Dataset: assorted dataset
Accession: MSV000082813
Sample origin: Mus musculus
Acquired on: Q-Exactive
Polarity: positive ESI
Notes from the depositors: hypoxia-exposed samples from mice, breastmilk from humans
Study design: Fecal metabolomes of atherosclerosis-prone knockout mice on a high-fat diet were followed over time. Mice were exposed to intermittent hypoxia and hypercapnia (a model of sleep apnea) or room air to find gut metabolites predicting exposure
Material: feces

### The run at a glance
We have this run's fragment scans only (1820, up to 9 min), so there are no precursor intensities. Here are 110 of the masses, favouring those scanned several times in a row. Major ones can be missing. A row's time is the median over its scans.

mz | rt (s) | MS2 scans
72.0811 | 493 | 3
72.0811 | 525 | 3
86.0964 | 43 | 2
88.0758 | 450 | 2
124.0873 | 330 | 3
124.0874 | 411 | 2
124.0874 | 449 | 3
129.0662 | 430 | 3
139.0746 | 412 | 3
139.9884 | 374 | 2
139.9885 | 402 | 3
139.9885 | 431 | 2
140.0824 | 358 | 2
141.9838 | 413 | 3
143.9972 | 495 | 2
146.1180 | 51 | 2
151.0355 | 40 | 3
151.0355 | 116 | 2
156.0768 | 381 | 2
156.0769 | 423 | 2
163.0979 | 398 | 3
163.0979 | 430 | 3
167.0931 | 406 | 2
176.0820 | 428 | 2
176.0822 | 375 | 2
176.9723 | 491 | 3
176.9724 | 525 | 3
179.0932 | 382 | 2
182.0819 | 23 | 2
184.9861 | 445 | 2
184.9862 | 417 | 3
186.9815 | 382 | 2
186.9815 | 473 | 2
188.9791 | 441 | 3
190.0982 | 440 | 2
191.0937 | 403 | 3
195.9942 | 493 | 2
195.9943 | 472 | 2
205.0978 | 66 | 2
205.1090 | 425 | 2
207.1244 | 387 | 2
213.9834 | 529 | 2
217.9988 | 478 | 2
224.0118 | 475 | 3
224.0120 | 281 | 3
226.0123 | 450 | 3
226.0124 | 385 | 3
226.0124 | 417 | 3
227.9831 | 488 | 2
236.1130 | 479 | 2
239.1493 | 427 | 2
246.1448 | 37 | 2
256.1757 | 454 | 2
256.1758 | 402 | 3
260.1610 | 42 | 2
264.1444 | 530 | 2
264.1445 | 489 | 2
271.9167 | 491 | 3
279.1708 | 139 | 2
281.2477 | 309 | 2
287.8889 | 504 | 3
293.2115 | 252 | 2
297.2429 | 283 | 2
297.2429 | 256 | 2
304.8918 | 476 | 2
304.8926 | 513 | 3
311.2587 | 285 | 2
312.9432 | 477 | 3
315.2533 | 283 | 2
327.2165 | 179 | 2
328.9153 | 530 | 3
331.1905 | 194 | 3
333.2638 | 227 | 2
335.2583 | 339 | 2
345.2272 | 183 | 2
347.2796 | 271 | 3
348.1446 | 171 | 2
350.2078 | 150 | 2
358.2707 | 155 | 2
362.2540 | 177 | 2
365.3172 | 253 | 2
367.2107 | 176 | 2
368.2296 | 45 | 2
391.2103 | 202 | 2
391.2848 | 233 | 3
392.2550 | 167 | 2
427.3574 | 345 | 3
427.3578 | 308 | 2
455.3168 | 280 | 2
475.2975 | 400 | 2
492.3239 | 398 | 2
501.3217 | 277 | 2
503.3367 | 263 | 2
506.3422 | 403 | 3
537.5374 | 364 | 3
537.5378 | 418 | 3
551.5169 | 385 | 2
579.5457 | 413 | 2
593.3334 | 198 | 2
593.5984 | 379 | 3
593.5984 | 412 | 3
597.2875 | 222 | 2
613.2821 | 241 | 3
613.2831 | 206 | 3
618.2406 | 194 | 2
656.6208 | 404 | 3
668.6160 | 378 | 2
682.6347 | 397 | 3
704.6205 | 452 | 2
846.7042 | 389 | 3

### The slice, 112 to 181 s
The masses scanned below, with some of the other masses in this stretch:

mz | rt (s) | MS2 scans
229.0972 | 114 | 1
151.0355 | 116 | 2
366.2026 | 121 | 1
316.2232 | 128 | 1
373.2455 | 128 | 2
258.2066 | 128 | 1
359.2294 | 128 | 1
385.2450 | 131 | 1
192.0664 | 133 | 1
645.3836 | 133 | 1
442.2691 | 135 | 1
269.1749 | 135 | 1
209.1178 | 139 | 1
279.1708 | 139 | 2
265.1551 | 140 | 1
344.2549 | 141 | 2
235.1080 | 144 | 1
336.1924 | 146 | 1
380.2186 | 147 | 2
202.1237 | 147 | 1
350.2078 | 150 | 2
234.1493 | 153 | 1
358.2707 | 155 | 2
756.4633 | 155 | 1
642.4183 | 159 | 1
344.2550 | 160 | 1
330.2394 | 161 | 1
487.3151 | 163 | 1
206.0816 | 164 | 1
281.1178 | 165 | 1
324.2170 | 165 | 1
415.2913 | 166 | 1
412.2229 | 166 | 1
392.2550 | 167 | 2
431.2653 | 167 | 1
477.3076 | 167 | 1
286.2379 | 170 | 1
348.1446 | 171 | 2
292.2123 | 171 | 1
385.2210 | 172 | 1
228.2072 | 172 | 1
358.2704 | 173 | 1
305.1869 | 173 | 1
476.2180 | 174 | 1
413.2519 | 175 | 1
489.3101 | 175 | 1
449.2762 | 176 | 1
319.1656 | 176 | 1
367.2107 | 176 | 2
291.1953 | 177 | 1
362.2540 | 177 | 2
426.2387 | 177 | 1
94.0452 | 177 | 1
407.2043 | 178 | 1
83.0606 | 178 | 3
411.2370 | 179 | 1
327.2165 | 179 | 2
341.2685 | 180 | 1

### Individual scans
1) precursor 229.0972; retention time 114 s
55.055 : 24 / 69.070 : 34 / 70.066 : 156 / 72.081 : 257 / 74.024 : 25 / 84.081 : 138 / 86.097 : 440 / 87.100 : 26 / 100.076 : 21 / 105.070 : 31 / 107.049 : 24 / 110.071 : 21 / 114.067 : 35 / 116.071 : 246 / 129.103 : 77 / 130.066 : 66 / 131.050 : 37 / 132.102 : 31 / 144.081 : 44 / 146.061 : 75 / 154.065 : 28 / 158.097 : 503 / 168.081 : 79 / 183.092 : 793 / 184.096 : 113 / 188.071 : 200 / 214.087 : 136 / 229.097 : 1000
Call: The ion is C13H13N2O2+. Estimated probability 0.98.
Peak assignments: 229.097 = C13H13N2O2+ (precursor); 188.071 = C11H10NO2+ (loss of C2H3N); 183.092 = C12H11N2+ (loss of CH2O2); 168.081 = C12H10N+ (loss of CH3NO2); 158.097 = C11H12N+ (loss of C2HNO2); 146.061 = C9H8NO+ (loss of C4H5NO); 144.081 = C10H10N+ (loss of C3H3NO2); 131.050 = C9H7O+ (loss of C4H6N2O); 130.066 = C9H8N+ (loss of C4H5NO2); 70.066 = C4H8N+; 69.070 = C5H9+

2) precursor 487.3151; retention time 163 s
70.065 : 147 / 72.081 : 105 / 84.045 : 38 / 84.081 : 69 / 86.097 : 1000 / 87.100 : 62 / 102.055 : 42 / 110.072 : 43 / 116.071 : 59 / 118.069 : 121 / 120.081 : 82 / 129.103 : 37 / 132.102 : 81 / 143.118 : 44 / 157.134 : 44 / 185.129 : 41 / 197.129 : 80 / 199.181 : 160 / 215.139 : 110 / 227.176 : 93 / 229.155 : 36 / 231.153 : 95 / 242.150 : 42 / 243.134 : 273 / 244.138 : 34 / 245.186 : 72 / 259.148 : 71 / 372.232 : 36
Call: C23H43N4O7+; most likely C23H42N4O7 as [M+H]+. No structure assigned. Estimated probability 0.92.
Peak assignments: 245.186 = C12H25N2O3+; 243.134 = C11H19N2O4+; 242.150 = C11H20N3O3+; 227.176 = C12H23N2O2+; 215.139 = C10H19N2O3+; 199.181 = C11H23N2O+; 197.129 = C10H17N2O2+; 185.129 = C9H17N2O2+; 157.134 = C8H17N2O+; 143.118 = C7H15N2O+; 132.102 = C6H14NO2+; 120.081 = C8H10N+; 116.071 = C5H10NO2+; 110.072 = C5H8N3+; 102.055 = C4H8NO2+; 86.097 = C5H12N+; 84.081 = C5H10N+; 72.081 = C4H10N+; 70.065 = C4H8N+

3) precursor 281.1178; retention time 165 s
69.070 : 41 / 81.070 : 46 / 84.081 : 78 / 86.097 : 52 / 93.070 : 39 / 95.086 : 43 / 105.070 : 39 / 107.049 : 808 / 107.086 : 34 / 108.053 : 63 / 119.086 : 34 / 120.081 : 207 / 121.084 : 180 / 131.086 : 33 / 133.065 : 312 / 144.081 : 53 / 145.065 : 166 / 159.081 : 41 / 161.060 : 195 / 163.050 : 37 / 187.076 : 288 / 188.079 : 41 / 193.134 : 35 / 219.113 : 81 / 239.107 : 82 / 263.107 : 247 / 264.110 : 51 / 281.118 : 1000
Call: Level 4: C18H17O3+.
Peak assignments: 281.118 = C18H17O3+ (precursor); 263.107 = C18H15O2+ (loss of H2O); 239.107 = C16H15O2+ (loss of C2H2O); 187.076 = C12H11O2+ (loss of C6H6O); 161.060 = C10H9O2+; 159.081 = C11H11O+; 145.065 = C10H9O+; 133.065 = C9H9O+; 131.086 = C10H11+; 119.086 = C9H11+; 107.086 = C8H11+; 107.049 = C7H7O+; 105.070 = C8H9+; 95.086 = C7H11+; 93.070 = C7H9+; 81.070 = C6H9+; 69.070 = C5H9+

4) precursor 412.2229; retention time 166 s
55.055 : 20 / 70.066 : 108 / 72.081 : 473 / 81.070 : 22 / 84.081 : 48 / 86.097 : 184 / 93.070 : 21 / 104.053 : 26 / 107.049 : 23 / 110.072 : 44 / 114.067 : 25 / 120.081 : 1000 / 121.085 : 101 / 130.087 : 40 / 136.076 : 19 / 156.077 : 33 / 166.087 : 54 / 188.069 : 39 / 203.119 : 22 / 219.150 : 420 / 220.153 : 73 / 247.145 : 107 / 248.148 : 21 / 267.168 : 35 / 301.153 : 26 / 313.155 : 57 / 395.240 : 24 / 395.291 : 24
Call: C23H30N3O4+; most likely C23H29N3O4 as [M+H]+. No structure assigned. Estimated probability 0.96.
Peak assignments: 313.155 = C18H21N2O3+ (loss of C5H9NO); 247.145 = C14H19N2O2+; 219.150 = C13H19N2O+; 166.087 = C9H12NO2+; 120.081 = C8H10N+; 110.072 = C5H8N3+; 86.097 = C5H12N+; 84.081 = C5H10N+; 72.081 = C4H10N+; 70.066 = C4H8N+
Candidates for C23H29N3O4 [M+H]+, with the chance of each: Val-Phe-Phe, CC(C)C(N)C(=O)NC(Cc1ccccc1)C(=O)NC(Cc1ccccc1)C(=O)O: 0.08; Phe-Val-Phe, CC(C)C(NC(=O)C(N)Cc1ccccc1)C(=O)NC(Cc1ccccc1)C(=O)O: 0.04; not listed: 0.88

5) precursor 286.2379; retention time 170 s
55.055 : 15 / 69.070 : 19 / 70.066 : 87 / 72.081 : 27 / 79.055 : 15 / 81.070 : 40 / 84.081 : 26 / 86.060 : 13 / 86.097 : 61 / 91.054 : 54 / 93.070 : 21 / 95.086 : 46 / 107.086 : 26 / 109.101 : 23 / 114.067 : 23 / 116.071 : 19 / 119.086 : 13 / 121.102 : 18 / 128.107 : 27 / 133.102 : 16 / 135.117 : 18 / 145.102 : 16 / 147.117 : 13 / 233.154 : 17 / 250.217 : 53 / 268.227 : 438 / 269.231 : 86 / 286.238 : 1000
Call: C16H32NO3+; most likely C16H31NO3 as [M+H]+. No structure assigned. Estimated probability 0.83.
Peak assignments: 286.238 = C16H32NO3+ (precursor); 268.227 = C16H30NO2+ (loss of H2O); 250.217 = C16H28NO+ (loss of 2 H2O); 135.117 = C10H15+; 128.107 = C7H14NO+; 121.102 = C9H13+; 116.071 = C5H10NO2+; 109.101 = C8H13+; 107.086 = C8H11+; 95.086 = C7H11+; 93.070 = C7H9+; 91.054 = C7H7+; 86.097 = C5H12N+; 84.081 = C5H10N+; 81.070 = C6H9+; 72.081 = C4H10N+; 70.066 = C4H8N+; 69.070 = C5H9+
Candidates for C16H31NO3 [M+H]+, with the chance of each: CC1NC(CCCCCCCCCC(=O)O)CCC1O (in silico): 0.13; not listed: 0.87

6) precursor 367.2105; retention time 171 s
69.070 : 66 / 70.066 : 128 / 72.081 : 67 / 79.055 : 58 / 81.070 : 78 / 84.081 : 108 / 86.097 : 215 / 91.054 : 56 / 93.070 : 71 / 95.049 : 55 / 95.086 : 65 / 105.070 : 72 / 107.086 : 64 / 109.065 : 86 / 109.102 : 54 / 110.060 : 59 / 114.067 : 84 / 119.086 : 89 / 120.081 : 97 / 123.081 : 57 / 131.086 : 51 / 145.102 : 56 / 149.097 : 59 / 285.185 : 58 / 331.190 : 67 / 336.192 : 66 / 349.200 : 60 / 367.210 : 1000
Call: Tentative formulas, best first: C19H28N4NaO2+ 0.08. Neutral losses: H2O to 349.200, 2 H2O to 331.190. Low-mass fragments fit 149.097 C10H13O+, 145.102 C11H13+, 131.086 C10H11+, 123.081 C8H11O+, 120.081 C8H10N+, 119.086 C9H11+, 114.067 C4H8N3O+, 110.060 C6H8NO+, 109.102 C8H13+, 109.065 C7H9O+, 107.086 C8H11+, 105.070 C8H9+, 95.086 C7H11+, 95.049 C6H7O+, 93.070 C7H9+, 91.054 C7H7+, 86.097 C5H12N+, 84.081 C5H10N+, 81.070 C6H9+, 79.055 C6H7+, 72.081 C4H10N+, 70.066 C4H8N+, 69.070 C5H9+. Possible markers: 120.081 (phenylalanine immonium), 91.054 (benzyl or tropylium), 86.097 (leucine or isoleucine immonium).

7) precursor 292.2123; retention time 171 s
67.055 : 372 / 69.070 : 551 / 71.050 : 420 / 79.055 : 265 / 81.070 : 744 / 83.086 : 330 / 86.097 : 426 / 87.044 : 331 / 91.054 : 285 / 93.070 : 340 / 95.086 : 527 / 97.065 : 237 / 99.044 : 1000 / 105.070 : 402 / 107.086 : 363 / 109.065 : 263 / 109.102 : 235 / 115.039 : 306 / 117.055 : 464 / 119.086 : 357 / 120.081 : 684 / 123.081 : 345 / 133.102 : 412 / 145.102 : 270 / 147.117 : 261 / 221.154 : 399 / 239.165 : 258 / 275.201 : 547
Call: The ion is C14H30NO5+. A better scan would help confirm this. Estimated probability 0.96.
Peak assignments: 239.165 = C14H23O3+ (loss of 2 H2O + NH3); 221.154 = C14H21O2+; 147.117 = C11H15+; 145.102 = C11H13+; 133.102 = C10H13+; 123.081 = C8H11O+; 119.086 = C9H11+; 117.055 = C5H9O3+; 115.039 = C5H7O3+; 109.102 = C8H13+; 109.065 = C7H9O+; 107.086 = C8H11+; 105.070 = C8H9+; 99.044 = C5H7O2+; 97.065 = C6H9O+; 95.086 = C7H11+; 93.070 = C7H9+; 91.054 = C7H7+; 87.044 = C4H7O2+; 83.086 = C6H11+; 81.070 = C6H9+; 79.055 = C6H7+; 71.050 = C4H7O+; 69.070 = C5H9+; 67.055 = C5H7+

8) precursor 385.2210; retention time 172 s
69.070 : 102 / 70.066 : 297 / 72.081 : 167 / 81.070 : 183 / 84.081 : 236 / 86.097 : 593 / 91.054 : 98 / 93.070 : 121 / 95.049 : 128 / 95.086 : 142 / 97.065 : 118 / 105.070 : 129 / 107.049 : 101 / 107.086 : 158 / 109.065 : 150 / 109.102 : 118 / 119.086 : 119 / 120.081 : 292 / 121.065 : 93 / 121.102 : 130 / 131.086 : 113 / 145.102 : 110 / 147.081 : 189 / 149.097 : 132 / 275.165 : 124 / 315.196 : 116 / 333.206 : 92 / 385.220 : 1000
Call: Low-mass fragments fit 149.097 C10H13O+, 145.102 C11H13+, 131.086 C10H11+, 121.102 C9H13+, 121.065 C8H9O+, 120.081 C8H10N+, 119.086 C9H11+, 109.102 C8H13+, 109.065 C7H9O+, 107.086 C8H11+, 107.049 C7H7O+, 105.070 C8H9+, 97.065 C6H9O+, 95.086 C7H11+, 95.049 C6H7O+, 93.070 C7H9+, 91.054 C7H7+, 86.097 C5H12N+, 84.081 C5H10N+, 81.070 C6H9+, 72.081 C4H10N+, 70.066 C4H8N+, 69.070 C5H9+. Possible markers: 120.081 (phenylalanine immonium), 91.054 (benzyl or tropylium), 86.097 (leucine or isoleucine immonium).

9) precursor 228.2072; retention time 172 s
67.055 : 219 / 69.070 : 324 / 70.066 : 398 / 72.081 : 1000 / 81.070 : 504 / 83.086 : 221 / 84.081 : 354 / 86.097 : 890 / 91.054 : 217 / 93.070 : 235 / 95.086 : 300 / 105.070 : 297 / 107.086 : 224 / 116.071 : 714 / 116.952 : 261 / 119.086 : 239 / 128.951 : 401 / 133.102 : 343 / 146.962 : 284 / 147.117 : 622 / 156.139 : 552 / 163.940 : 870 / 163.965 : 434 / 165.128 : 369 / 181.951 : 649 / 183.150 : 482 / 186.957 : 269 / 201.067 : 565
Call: Tentative composition C12H26N3O+. This spectrum alone may not be enough to confirm it. Estimated probability 0.80.
Peak assignments: 183.150 = C10H19N2O+ (loss of C2H7N); 156.139 = C9H18NO+ (loss of C3H8N2); 119.086 = C9H11+; 107.086 = C8H11+; 105.070 = C8H9+; 95.086 = C7H11+; 93.070 = C7H9+; 91.054 = C7H7+; 86.097 = C5H12N+; 84.081 = C5H10N+; 83.086 = C6H11+; 81.070 = C6H9+; 72.081 = C4H10N+; 70.066 = C4H8N+; 69.070 = C5H9+; 67.055 = C5H7+

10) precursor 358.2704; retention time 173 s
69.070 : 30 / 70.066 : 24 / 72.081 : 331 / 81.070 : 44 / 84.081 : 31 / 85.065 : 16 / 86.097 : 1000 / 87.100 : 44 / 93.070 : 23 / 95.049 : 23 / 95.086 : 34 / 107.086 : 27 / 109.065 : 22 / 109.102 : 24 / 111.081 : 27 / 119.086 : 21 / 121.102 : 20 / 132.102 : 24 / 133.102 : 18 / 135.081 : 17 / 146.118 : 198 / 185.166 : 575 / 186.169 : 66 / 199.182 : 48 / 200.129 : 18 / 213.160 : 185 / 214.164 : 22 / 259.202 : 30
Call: C18H36N3O4+; most likely C18H35N3O4 as [M+H]+. No structure assigned. Estimated probability 0.96.
Peak assignments: 213.160 = C11H21N2O2+; 199.182 = C11H23N2O+; 185.166 = C10H21N2O+; 146.118 = C7H16NO2+; 86.097 = C5H12N+; 81.070 = C6H9+; 72.081 = C4H10N+

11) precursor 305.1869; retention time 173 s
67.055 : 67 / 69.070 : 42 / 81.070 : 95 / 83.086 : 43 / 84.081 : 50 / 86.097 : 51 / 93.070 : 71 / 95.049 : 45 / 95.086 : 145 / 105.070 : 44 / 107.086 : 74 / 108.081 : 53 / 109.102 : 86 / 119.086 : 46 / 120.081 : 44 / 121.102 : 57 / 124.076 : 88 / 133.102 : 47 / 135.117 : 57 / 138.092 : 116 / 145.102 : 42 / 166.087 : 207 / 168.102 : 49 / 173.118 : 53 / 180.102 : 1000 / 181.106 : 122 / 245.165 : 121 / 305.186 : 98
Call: The ion is C17H25N2O3+. A better scan would help confirm this. Estimated probability 0.91.
Peak assignments: 305.186 = C17H25N2O3+ (precursor); 245.165 = C15H21N2O+ (loss of C2H4O2); 180.102 = C10H14NO2+; 173.118 = C9H17O3+; 168.102 = C9H14NO2+; 166.087 = C9H12NO2+; 145.102 = C11H13+; 138.092 = C8H12NO+; 135.117 = C10H15+; 133.102 = C10H13+; 124.076 = C7H10NO+; 121.102 = C9H13+; 120.081 = C8H10N+; 119.086 = C9H11+; 109.102 = C8H13+; 108.081 = C7H10N+; 107.086 = C8H11+; 105.070 = C8H9+; 95.086 = C7H11+; 95.049 = C6H7O+; 93.070 = C7H9+; 86.097 = C5H12N+; 84.081 = C5H10N+; 83.086 = C6H11+; 81.070 = C6H9+; 69.070 = C5H9+; 67.055 = C5H7+

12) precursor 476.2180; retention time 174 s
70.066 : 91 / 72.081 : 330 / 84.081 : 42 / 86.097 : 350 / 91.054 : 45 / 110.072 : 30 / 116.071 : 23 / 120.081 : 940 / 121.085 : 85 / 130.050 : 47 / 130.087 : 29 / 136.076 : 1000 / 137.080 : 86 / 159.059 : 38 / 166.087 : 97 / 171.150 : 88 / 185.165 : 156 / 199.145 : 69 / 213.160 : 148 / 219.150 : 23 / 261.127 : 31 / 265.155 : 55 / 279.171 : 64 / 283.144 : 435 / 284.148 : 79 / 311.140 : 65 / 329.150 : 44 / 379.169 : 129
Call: C27H30N3O5+; most likely C27H29N3O5 as [M+H]+. No structure assigned. Estimated probability 0.99.
Peak assignments: 379.169 = C25H21N3O+•; 329.150 = C18H21N2O4+; 311.140 = C18H19N2O3+; 283.144 = C17H19N2O2+; 279.171 = C15H23N2O3+; 265.155 = C14H21N2O3+; 213.160 = C11H21N2O2+; 199.145 = C10H19N2O2+; 185.165 = C10H21N2O+; 171.150 = C9H19N2O+; 166.087 = C9H12NO2+; 136.076 = C8H10NO+; 130.050 = C5H8NO3+; 120.081 = C8H10N+; 91.054 = C7H7+; 86.097 = C5H12N+; 84.081 = C5H10N+; 72.081 = C4H10N+; 70.066 = C4H8N+
Candidates for C27H29N3O5 [M+H]+, with the chance of each: Phe-Tyr-Phe, NC(Cc1ccccc1)C(=O)NC(Cc1ccc(O)cc1)C(=O)NC(Cc1ccccc1)C(=O)O: 0.47; Phe-Phe-Tyr, NC(Cc1ccccc1)C(=O)NC(Cc1ccccc1)C(=O)NC(Cc1ccc(O)cc1)C(=O)O: 0.10; Tyr-Phe-Phe, NC(Cc1ccc(O)cc1)C(=O)NC(Cc1ccccc1)C(=O)NC(Cc1ccccc1)C(=O)O: 0.09; not listed: 0.34

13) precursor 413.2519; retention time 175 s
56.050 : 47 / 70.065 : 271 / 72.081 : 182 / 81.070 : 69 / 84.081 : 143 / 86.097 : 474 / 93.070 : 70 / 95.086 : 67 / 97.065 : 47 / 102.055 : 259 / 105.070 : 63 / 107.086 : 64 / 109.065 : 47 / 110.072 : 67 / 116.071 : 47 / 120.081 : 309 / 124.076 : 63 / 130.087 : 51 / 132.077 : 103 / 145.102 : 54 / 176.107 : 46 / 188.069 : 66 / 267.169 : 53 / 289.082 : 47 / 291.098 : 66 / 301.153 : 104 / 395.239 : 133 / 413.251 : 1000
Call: Low-mass fragments fit 145.102 C11H13+, 130.087 C6H12NO2+, 124.076 C7H10NO+, 120.081 C8H10N+, 116.071 C5H10NO2+, 110.072 C5H8N3+, 109.065 C7H9O+, 107.086 C8H11+, 105.070 C8H9+, 102.055 C4H8NO2+, 97.065 C6H9O+, 95.086 C7H11+, 93.070 C7H9+, 86.097 C5H12N+, 84.081 C5H10N+, 81.070 C6H9+, 72.081 C4H10N+, 70.065 C4H8N+, 56.050 C3H6N+. Possible markers: 120.081 (phenylalanine immonium), 86.097 (leucine or isoleucine immonium), 84.081 (lysine or pipecolate immonium).

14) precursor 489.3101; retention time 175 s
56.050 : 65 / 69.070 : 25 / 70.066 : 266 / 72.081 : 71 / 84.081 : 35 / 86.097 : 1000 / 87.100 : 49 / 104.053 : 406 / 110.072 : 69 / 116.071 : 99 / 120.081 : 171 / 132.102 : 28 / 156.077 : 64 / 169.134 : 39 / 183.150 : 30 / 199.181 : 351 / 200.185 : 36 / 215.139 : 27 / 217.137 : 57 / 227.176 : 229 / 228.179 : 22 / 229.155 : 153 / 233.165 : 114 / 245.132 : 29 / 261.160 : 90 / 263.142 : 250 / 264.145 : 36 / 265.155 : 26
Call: Tentative composition C23H45N4O5S+. Estimated probability 0.52.
Peak assignments: 263.142 = C17H17N3+•; 261.160 = C15H21N2O2+; 233.165 = C14H21N2O+; 229.155 = C11H21N2O3+; 227.176 = C12H23N2O2+; 217.137 = C10H21N2OS+; 199.181 = C11H23N2O+; 156.077 = C6H10N3O2+; 120.081 = C8H10N+; 116.071 = C5H10NO2+; 110.072 = C5H8N3+; 104.053 = C4H10NS+; 86.097 = C5H12N+; 72.081 = C4H10N+; 70.066 = C4H8N+; 56.050 = C3H6N+

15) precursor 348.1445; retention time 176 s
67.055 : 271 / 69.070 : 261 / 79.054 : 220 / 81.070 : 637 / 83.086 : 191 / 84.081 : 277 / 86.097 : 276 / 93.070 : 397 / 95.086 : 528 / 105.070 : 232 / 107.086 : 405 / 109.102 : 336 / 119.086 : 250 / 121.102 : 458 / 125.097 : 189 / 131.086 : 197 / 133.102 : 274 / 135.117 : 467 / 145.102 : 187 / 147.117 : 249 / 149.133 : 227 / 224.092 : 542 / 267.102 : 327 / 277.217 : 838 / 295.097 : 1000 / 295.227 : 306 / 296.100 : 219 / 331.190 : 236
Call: Tentative composition C18H22NO6+. Estimated probability 0.78.
Peak assignments: 295.097 = C18H15O4+ (loss of 2 H2O + NH3); 267.102 = C17H15O3+; 224.092 = C11H14NO4+; 149.133 = C11H17+; 147.117 = C11H15+; 145.102 = C11H13+; 135.117 = C10H15+; 133.102 = C10H13+; 131.086 = C10H11+; 125.097 = C8H13O+; 121.102 = C9H13+; 119.086 = C9H11+; 109.102 = C8H13+; 107.086 = C8H11+; 105.070 = C8H9+; 95.086 = C7H11+; 93.070 = C7H9+; 83.086 = C6H11+; 81.070 = C6H9+; 79.054 = C6H7+; 69.070 = C5H9+; 67.055 = C5H7+

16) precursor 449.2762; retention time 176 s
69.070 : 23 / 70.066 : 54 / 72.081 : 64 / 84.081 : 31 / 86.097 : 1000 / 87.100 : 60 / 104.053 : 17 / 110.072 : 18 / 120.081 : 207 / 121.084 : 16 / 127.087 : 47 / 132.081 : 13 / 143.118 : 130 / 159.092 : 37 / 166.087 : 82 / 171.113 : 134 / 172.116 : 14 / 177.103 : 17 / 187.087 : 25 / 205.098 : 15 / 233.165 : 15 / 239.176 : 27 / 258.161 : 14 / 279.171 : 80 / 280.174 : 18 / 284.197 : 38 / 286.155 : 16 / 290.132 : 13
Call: C23H37N4O5+; most likely C23H36N4O5 as [M+H]+. No structure assigned. Estimated probability 0.98.
Peak assignments: 279.171 = C15H23N2O3+; 171.113 = C8H15N2O2+; 166.087 = C9H12NO2+; 143.118 = C7H15N2O+; 127.087 = C6H11N2O+; 120.081 = C8H10N+; 86.097 = C5H12N+; 72.081 = C4H10N+; 70.066 = C4H8N+

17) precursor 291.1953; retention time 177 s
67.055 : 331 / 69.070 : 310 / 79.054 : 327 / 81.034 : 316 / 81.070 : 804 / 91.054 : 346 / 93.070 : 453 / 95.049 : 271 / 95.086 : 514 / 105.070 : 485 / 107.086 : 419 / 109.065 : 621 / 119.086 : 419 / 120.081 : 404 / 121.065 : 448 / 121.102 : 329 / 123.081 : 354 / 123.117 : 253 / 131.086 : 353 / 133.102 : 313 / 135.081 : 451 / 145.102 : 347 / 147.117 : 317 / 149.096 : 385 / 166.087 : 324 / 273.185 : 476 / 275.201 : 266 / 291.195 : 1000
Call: Neutral losses: H2O to 273.185. Low-mass fragments fit 149.096 C10H13O+, 147.117 C11H15+, 145.102 C11H13+, 135.081 C9H11O+, 133.102 C10H13+, 131.086 C10H11+, 123.117 C9H15+, 123.081 C8H11O+, 121.102 C9H13+, 121.065 C8H9O+, 119.086 C9H11+, 109.065 C7H9O+, 107.086 C8H11+, 105.070 C8H9+, 95.086 C7H11+, 95.049 C6H7O+, 93.070 C7H9+, 91.054 C7H7+, 81.070 C6H9+, 81.034 C5H5O+, 79.054 C6H7+, 69.070 C5H9+, 67.055 C5H7+. Possible markers: 91.054 (benzyl or tropylium).

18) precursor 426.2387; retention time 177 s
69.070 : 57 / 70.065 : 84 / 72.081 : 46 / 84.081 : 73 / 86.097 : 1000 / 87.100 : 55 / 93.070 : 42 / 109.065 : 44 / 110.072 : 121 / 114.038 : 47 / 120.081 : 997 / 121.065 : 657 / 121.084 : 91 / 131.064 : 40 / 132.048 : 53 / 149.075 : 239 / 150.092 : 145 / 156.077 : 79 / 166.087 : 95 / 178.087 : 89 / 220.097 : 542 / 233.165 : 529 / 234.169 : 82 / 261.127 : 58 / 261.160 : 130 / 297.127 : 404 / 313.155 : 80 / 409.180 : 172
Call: C24H32N3O4+; most likely C24H31N3O4 as [M+H]+. No structure assigned. Estimated probability 1.00.
Peak assignments: 313.155 = C18H21N2O3+; 261.160 = C15H21N2O2+; 233.165 = C14H21N2O+; 220.097 = C12H14NO3+; 178.087 = C10H12NO2+; 166.087 = C9H12NO2+; 156.077 = C6H10N3O2+; 150.092 = C9H12NO+; 121.065 = C8H9O+; 120.081 = C8H10N+; 110.072 = C5H8N3+; 109.065 = C7H9O+; 93.070 = C7H9+; 86.097 = C5H12N+; 84.081 = C5H10N+; 72.081 = C4H10N+; 70.065 = C4H8N+; 69.070 = C5H9+
Candidates for C24H31N3O4 [M+H]+, with the chance of each: Ile-Phe-Phe, CCC(C)C(N)C(=O)NC(Cc1ccccc1)C(=O)NC(Cc1ccccc1)C(=O)O: 0.13; Leu-Phe-Phe, CC(C)CC(N)C(=O)NC(Cc1ccccc1)C(=O)NC(Cc1ccccc1)C(=O)O: 0.11; not listed: 0.76

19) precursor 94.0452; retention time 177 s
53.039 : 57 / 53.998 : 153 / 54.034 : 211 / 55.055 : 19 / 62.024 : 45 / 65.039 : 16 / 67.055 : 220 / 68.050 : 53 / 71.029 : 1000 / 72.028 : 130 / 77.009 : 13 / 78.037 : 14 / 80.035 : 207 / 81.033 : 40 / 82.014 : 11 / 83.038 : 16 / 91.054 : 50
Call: No confident match or formula.

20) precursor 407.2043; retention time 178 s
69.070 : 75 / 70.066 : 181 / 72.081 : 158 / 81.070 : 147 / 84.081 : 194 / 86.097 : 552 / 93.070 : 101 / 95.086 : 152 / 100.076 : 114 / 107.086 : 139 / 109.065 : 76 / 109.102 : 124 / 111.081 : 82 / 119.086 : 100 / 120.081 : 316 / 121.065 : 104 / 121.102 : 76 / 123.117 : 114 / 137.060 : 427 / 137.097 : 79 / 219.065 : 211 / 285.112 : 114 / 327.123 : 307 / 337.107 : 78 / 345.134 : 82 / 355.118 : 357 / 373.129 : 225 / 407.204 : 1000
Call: Low-mass fragments fit 137.097 C9H13O+, 137.060 C8H9O2+, 123.117 C9H15+, 121.102 C9H13+, 121.065 C8H9O+, 120.081 C8H10N+, 119.086 C9H11+, 111.081 C7H11O+, 109.102 C8H13+, 109.065 C7H9O+, 107.086 C8H11+, 100.076 C5H10NO+, 95.086 C7H11+, 93.070 C7H9+, 86.097 C5H12N+, 84.081 C5H10N+, 81.070 C6H9+, 72.081 C4H10N+, 70.066 C4H8N+, 69.070 C5H9+. Possible markers: 120.081 (phenylalanine immonium), 86.097 (leucine or isoleucine immonium), 84.081 (lysine or pipecolate immonium).

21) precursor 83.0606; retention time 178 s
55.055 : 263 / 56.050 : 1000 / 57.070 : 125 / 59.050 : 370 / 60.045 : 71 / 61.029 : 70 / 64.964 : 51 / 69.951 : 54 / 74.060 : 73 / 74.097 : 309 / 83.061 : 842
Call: [M+H]+ of C4H6N2; best candidate, uncertain: Fomepizole, Cc1cn[nH]c1.

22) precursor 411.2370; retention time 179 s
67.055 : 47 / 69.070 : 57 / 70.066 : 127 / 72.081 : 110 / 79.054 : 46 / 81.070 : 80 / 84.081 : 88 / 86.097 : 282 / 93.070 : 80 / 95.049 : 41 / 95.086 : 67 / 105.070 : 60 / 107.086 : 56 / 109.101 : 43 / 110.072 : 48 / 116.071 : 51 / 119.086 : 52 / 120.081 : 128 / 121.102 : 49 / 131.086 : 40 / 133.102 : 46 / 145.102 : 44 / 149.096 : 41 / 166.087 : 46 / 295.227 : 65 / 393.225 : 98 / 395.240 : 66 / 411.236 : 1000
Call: Tentative formulas, best first: C21H32N4NaO3+ 0.10. Low-mass fragments fit 149.096 C10H13O+, 145.102 C11H13+, 133.102 C10H13+, 131.086 C10H11+, 121.102 C9H13+, 120.081 C8H10N+, 119.086 C9H11+, 116.071 C5H10NO2+, 110.072 C5H8N3+, 109.101 C8H13+, 107.086 C8H11+, 105.070 C8H9+, 95.086 C7H11+, 95.049 C6H7O+, 93.070 C7H9+, 86.097 C5H12N+, 84.081 C5H10N+, 81.070 C6H9+, 79.054 C6H7+, 72.081 C4H10N+, 70.066 C4H8N+, 69.070 C5H9+, 67.055 C5H7+. Possible markers: 120.081 (phenylalanine immonium), 110.072 (histidine immonium), 86.097 (leucine or isoleucine immonium).

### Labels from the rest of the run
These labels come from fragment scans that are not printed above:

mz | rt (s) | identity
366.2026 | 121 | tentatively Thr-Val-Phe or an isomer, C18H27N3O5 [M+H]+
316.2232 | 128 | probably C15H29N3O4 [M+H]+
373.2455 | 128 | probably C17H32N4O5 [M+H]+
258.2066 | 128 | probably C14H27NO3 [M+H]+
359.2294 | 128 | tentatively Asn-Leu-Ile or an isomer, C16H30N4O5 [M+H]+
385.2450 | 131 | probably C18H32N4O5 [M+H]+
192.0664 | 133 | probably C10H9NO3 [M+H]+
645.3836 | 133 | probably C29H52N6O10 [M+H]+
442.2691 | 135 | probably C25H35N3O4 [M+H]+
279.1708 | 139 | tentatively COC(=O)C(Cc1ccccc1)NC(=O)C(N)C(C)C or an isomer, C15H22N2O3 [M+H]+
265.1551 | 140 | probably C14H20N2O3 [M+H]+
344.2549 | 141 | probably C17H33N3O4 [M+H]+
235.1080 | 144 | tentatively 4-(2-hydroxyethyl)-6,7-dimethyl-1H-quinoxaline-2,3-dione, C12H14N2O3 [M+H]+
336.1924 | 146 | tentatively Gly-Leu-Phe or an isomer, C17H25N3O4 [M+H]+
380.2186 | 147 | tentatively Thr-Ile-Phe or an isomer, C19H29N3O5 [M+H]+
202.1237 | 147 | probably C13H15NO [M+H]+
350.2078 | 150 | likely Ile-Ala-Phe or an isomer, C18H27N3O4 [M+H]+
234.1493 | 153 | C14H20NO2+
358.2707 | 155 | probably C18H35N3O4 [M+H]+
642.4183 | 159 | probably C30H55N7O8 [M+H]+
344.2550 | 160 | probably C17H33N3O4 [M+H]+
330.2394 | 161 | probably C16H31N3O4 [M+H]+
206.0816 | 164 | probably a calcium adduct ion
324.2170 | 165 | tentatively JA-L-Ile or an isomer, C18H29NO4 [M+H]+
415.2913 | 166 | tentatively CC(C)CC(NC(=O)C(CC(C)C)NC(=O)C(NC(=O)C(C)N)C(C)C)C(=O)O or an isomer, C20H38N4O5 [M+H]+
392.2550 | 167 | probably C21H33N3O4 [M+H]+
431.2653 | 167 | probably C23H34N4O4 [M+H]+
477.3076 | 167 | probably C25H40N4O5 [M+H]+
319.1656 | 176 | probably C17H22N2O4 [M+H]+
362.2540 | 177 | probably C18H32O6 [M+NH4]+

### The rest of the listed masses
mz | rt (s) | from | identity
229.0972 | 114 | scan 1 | C13H13N2O2+
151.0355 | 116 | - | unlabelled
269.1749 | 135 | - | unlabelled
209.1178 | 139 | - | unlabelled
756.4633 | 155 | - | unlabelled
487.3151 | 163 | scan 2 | probably C23H42N4O7 [M+H]+
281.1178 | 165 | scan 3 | C18H17O3+
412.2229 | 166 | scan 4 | probably C23H29N3O4 [M+H]+
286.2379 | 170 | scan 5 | probably C16H31NO3 [M+H]+
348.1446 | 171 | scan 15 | tentatively C18H22NO6+
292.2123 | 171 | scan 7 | probably C14H30NO5+
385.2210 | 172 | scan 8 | unlabelled
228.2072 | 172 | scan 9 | tentatively C12H26N3O+
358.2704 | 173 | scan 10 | probably C18H35N3O4 [M+H]+
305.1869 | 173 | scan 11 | probably C17H25N2O3+
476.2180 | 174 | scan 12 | probably C27H29N3O5 [M+H]+
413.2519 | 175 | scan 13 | unlabelled
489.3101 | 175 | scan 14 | tentatively C23H45N4O5S+
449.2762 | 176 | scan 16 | probably C23H36N4O5 [M+H]+
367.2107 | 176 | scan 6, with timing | probably [M+Na]+ of the molecule that gives 362.2540 (C18H32O6)
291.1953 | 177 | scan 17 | unlabelled
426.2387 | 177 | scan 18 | probably C24H31N3O4 [M+H]+
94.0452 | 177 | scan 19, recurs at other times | unlabelled (perhaps background, or a peak's tail)
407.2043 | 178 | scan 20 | unlabelled
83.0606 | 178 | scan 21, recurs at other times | tentatively Fomepizole, C4H6N2 [M+H]+ (perhaps background, or a peak's tail)
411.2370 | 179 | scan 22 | unlabelled
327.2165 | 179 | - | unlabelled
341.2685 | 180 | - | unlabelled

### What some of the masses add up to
- At 177 s, 2 masses probably come from one molecule, C18H32O6: 362.2540 [M+NH4]+ and 367.2107 [M+Na]+.